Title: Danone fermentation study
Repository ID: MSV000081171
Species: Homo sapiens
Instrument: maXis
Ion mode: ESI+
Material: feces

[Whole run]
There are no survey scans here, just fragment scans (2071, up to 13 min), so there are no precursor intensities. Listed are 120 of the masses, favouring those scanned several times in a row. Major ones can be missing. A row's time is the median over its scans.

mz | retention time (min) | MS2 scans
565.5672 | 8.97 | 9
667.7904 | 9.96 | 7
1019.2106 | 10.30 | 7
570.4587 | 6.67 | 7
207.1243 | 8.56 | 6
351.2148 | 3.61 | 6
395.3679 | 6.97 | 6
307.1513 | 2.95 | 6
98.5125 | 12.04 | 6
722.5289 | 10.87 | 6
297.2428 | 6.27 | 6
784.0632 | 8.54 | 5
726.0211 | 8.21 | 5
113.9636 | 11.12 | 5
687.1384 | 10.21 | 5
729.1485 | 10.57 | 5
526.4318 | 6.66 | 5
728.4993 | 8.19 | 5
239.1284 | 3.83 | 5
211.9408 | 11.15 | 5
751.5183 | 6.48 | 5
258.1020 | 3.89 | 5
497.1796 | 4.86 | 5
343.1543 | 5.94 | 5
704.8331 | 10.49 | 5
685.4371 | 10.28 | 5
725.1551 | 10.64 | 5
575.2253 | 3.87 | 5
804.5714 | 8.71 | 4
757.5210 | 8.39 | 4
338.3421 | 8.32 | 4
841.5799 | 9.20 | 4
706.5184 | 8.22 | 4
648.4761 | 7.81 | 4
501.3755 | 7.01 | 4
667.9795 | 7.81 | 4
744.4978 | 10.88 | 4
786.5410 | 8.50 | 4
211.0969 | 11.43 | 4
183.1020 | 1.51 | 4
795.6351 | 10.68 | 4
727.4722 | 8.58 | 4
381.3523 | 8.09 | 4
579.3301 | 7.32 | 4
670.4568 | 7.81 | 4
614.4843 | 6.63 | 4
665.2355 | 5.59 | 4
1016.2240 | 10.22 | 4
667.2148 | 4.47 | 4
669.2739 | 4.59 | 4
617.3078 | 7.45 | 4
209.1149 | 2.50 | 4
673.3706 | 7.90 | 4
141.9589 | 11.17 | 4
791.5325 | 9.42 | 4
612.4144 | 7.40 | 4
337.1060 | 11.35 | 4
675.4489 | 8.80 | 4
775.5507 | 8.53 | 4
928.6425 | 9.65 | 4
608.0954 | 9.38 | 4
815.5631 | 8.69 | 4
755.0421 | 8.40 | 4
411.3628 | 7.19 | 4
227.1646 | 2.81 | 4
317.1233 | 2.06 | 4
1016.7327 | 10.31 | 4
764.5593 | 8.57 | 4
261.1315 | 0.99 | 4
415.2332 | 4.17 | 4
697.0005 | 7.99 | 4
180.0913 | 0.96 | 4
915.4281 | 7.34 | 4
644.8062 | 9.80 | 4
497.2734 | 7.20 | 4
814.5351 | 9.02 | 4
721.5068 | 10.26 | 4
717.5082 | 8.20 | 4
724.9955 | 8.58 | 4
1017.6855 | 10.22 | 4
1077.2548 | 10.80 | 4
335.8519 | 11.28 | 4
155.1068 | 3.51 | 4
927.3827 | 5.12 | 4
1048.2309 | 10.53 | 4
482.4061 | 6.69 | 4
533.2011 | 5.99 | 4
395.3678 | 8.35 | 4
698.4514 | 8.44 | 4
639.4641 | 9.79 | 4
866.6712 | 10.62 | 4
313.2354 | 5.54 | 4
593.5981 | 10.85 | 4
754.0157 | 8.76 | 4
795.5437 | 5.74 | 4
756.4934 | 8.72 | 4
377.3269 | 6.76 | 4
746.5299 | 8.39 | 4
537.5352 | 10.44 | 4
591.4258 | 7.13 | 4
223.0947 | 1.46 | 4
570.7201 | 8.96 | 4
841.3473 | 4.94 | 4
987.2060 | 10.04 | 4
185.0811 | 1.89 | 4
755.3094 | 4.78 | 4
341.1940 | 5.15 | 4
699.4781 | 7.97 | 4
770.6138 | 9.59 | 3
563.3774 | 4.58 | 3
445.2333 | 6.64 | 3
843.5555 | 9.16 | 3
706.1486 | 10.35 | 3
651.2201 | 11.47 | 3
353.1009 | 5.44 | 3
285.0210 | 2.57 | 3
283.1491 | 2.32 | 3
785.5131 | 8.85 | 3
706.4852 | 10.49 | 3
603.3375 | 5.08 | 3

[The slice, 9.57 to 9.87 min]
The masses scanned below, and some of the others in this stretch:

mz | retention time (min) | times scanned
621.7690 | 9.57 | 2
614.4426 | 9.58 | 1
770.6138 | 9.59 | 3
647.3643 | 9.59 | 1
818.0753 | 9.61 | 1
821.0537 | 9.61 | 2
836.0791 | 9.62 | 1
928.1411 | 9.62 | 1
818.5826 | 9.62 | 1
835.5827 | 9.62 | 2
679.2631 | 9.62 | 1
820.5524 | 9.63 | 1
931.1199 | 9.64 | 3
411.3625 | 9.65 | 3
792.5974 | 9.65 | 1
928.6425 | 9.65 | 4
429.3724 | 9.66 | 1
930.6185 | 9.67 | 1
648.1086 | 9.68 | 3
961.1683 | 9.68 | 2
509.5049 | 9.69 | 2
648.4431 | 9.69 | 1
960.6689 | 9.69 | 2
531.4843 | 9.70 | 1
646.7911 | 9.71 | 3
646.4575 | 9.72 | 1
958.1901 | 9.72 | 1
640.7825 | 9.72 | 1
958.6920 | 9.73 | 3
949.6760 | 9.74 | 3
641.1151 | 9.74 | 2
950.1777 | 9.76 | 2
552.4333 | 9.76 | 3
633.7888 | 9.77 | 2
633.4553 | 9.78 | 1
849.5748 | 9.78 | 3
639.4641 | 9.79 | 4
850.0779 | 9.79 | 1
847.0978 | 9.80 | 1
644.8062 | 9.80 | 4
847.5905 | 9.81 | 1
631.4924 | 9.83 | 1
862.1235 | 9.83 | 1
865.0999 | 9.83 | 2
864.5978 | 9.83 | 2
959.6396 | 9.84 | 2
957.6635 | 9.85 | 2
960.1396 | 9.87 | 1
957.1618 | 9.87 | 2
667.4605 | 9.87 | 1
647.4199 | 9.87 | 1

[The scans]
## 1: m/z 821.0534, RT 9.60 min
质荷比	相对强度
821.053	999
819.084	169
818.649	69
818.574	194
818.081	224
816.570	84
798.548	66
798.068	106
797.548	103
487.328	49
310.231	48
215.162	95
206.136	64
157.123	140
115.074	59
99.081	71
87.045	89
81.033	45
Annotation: Fragments with one fitting formula: 99.081 C6H11O+, 87.045 C4H7O2+. No formula scored well. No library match.

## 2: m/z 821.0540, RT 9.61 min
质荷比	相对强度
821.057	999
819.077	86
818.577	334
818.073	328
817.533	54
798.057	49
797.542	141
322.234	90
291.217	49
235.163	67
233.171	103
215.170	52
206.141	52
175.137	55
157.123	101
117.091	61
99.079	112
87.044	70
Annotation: Fragments with one fitting formula: 157.123 C9H17O2+, 87.044 C4H7O2+. No formula scored well. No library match.

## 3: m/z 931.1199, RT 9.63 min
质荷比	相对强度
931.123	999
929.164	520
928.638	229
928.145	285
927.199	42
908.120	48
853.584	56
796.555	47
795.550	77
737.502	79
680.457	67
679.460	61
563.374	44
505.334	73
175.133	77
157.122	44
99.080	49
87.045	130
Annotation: Fragments with one fitting formula: 157.122 C9H17O2+, 87.045 C4H7O2+. No formula scored well. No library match.

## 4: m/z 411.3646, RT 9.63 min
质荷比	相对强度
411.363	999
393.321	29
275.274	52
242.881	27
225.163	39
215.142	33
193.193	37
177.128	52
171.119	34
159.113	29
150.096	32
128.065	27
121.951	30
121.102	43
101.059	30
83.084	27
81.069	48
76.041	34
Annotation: Tentative composition C29H47O+. This scan alone may not settle the call.

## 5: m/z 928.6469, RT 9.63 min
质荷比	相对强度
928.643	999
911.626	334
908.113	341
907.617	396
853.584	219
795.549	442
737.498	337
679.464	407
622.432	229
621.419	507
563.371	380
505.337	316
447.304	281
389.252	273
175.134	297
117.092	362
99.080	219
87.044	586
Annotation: Fragments with one fitting formula: 117.092 C6H13O2+, 87.044 C4H7O2+. No formula scored well. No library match.

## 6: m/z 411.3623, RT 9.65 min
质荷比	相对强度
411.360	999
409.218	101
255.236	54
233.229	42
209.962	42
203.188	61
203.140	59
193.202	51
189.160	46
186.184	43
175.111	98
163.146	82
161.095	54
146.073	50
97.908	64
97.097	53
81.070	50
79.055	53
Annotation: Ion formula C29H47O+; adduct and structure open. This scan alone may not settle the call.

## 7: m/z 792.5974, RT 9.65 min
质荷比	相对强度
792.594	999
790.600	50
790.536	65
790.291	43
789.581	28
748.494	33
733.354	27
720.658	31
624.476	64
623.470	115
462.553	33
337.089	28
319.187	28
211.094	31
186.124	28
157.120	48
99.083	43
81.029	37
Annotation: Ion formula C44H83NNaO9+; adduct and structure open. This ion alone may not settle the call.

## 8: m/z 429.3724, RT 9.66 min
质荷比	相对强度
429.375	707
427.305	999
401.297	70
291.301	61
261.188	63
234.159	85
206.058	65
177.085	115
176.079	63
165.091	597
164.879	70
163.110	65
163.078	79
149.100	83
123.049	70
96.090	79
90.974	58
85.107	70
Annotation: Tentative composition C29H49O2+.

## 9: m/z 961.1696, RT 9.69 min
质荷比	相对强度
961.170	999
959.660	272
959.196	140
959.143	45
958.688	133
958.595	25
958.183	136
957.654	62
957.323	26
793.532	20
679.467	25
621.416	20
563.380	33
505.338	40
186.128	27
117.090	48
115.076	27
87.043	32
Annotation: Fragments with one fitting formula: 115.076 C6H11O2+, 87.043 C4H7O2+. No formula scored well. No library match.

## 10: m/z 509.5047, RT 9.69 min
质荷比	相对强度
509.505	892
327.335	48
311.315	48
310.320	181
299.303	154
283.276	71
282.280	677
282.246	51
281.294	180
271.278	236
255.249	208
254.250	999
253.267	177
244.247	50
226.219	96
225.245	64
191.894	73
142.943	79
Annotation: Ion formula C32H65N2O2+; adduct and structure open. This scan alone may not settle the call.

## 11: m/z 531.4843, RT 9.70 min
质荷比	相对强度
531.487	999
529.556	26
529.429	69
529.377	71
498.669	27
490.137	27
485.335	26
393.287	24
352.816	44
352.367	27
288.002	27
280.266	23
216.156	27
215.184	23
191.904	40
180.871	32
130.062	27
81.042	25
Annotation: Tentative composition C32H64N2NaO2+. This ion alone may not settle the call.

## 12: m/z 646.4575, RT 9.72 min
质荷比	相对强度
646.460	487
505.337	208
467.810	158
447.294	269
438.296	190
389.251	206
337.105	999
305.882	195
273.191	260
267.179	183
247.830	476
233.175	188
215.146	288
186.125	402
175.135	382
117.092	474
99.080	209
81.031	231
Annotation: Fragments with one fitting formula: 99.080 C6H11O+. No formula scored well. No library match.

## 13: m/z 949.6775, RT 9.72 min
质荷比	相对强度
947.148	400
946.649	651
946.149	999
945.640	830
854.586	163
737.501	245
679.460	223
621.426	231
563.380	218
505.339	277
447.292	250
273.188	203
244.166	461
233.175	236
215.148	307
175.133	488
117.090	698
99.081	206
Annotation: Fragments with one fitting formula: 99.081 C6H11O+. No formula scored well. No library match.

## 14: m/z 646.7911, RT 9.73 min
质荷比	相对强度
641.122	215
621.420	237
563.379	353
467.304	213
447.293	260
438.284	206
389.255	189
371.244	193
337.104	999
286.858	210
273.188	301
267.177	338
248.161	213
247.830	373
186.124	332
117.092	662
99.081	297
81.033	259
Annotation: Fragments with one fitting formula: 117.092 C6H13O2+, 99.081 C6H11O+. No formula scored well. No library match.

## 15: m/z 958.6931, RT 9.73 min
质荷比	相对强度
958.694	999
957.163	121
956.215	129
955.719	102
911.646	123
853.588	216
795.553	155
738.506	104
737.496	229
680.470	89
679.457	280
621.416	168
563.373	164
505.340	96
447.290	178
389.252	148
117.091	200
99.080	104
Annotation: Fragments with one fitting formula: 117.091 C6H13O2+. No formula scored well. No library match.

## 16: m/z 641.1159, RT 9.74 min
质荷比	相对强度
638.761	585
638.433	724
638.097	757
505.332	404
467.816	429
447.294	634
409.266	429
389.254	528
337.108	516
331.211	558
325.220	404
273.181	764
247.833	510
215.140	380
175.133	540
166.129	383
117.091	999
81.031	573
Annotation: Tentative composition C30H25O16+. This scan alone may not settle the call. Some main peaks are unassigned, so the spectrum may be mixed.

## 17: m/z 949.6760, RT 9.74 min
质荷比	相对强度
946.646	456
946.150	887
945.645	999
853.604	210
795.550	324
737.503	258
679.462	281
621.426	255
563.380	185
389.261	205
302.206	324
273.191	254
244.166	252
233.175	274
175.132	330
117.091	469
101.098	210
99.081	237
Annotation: Fragments with one fitting formula: 99.081 C6H11O+. No formula scored well. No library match.

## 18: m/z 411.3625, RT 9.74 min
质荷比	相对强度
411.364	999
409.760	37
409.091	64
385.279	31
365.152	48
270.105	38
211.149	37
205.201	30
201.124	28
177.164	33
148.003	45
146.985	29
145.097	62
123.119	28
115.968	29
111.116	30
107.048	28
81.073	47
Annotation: Tentative composition C29H47O+. This scan alone may not settle the call.

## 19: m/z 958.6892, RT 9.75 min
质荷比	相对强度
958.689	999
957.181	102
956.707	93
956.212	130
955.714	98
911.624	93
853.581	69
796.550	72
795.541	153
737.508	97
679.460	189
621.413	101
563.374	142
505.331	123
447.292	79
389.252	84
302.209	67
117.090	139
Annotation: No formula scored well. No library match.

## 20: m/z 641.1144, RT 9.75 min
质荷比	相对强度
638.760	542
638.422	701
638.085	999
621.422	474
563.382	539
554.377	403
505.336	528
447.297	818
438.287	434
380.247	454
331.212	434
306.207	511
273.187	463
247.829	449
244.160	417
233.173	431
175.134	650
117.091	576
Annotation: Tentative composition C30H25O16+. This scan alone may not settle the call. Some main peaks are unassigned, so the spectrum may be mixed.

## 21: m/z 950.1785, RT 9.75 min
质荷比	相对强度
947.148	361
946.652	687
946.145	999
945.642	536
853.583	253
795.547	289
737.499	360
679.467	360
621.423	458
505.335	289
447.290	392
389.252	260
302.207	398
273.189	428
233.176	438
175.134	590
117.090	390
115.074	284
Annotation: No formula scored well. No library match.

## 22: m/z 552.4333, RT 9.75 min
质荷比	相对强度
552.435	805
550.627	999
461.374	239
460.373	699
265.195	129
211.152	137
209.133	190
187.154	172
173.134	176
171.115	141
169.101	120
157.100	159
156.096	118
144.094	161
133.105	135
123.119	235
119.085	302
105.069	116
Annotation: Fragments with one fitting formula: 169.101 C13H13+, 157.100 C12H13+, 119.085 C9H11+, 105.069 C8H9+. No formula scored well. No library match.

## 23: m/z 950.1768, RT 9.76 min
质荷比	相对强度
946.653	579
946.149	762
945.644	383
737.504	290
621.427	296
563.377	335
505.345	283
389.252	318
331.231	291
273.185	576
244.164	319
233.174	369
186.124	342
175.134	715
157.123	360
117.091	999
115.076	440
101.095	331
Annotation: Fragments with one fitting formula: 157.123 C9H17O2+, 115.076 C6H11O2+. No formula scored well. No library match.

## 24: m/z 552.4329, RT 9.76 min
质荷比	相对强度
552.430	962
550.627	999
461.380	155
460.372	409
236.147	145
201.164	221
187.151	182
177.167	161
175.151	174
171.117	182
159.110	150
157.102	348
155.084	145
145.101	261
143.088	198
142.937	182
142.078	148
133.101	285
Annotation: Fragments with one fitting formula: 171.117 C13H15+, 145.101 C11H13+, 133.101 C10H13+. No formula scored well. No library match.

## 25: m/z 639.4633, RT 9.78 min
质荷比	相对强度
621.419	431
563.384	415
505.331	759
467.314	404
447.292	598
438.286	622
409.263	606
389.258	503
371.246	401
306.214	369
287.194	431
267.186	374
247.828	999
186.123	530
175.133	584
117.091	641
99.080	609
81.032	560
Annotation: Fragments with one fitting formula: 117.091 C6H13O2+. No formula scored well. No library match.

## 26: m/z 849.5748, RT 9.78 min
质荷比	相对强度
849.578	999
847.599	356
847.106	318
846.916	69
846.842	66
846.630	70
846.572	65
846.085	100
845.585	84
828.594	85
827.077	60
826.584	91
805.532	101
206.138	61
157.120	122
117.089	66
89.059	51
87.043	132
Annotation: Fragments with one fitting formula: 89.059 C4H9O2+, 87.043 C4H7O2+. No formula scored well. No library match.

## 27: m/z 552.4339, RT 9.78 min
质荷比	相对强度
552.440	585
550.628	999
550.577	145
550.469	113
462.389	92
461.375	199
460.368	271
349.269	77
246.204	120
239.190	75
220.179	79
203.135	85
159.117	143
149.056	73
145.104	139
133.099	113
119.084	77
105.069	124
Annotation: Fragments with one fitting formula: 159.117 C12H15+, 105.069 C8H9+. No formula scored well. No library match.

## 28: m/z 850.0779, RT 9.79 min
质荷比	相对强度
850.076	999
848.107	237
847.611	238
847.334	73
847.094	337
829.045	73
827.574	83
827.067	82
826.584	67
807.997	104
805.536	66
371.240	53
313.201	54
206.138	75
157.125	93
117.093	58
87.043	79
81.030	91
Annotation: Fragments with one fitting formula: 87.043 C4H7O2+. No formula scored well. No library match.

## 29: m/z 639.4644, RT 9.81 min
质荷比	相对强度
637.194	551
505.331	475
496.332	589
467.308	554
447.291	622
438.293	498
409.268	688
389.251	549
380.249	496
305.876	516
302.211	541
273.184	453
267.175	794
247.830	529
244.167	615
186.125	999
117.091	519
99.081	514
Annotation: Fragments with one fitting formula: 117.091 C6H13O2+, 99.081 C6H11O+. No formula scored well. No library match.

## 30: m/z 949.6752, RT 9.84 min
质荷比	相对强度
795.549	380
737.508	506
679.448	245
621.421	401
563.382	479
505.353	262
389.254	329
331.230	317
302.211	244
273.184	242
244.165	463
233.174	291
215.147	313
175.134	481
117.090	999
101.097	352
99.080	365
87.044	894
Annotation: Fragments with one fitting formula: 101.097 C6H13O+, 87.044 C4H7O2+. No formula scored well. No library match.

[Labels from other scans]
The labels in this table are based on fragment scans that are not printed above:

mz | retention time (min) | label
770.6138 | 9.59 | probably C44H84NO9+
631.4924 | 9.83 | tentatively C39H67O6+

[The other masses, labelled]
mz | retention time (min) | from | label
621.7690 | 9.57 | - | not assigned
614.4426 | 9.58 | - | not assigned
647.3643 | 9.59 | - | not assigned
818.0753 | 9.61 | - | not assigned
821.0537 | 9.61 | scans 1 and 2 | not assigned
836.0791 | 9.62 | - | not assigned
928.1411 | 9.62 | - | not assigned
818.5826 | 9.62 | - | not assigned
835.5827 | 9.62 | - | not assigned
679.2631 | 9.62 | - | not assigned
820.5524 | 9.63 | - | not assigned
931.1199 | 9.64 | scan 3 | not assigned
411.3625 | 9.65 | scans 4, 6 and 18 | tentatively C29H47O+
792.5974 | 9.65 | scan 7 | probably C44H83NNaO9+
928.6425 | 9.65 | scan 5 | not assigned
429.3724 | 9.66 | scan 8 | tentatively C29H49O2+
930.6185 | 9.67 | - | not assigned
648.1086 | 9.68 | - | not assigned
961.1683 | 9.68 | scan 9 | not assigned
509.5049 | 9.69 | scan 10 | probably C32H65N2O2+
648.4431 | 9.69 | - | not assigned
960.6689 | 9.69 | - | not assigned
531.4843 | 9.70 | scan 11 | tentatively C32H64N2NaO2+
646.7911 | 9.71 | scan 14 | not assigned
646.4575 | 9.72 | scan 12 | not assigned
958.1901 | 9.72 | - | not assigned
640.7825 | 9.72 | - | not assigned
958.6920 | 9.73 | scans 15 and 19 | not assigned
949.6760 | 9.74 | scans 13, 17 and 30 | not assigned
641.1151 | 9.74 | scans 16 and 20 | tentatively C30H25O16+ (the spectrum may be mixed)
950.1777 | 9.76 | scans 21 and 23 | not assigned
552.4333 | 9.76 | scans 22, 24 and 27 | not assigned
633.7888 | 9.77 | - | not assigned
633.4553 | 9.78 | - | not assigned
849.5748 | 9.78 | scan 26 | not assigned
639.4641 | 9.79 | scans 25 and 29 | not assigned
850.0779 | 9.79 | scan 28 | not assigned
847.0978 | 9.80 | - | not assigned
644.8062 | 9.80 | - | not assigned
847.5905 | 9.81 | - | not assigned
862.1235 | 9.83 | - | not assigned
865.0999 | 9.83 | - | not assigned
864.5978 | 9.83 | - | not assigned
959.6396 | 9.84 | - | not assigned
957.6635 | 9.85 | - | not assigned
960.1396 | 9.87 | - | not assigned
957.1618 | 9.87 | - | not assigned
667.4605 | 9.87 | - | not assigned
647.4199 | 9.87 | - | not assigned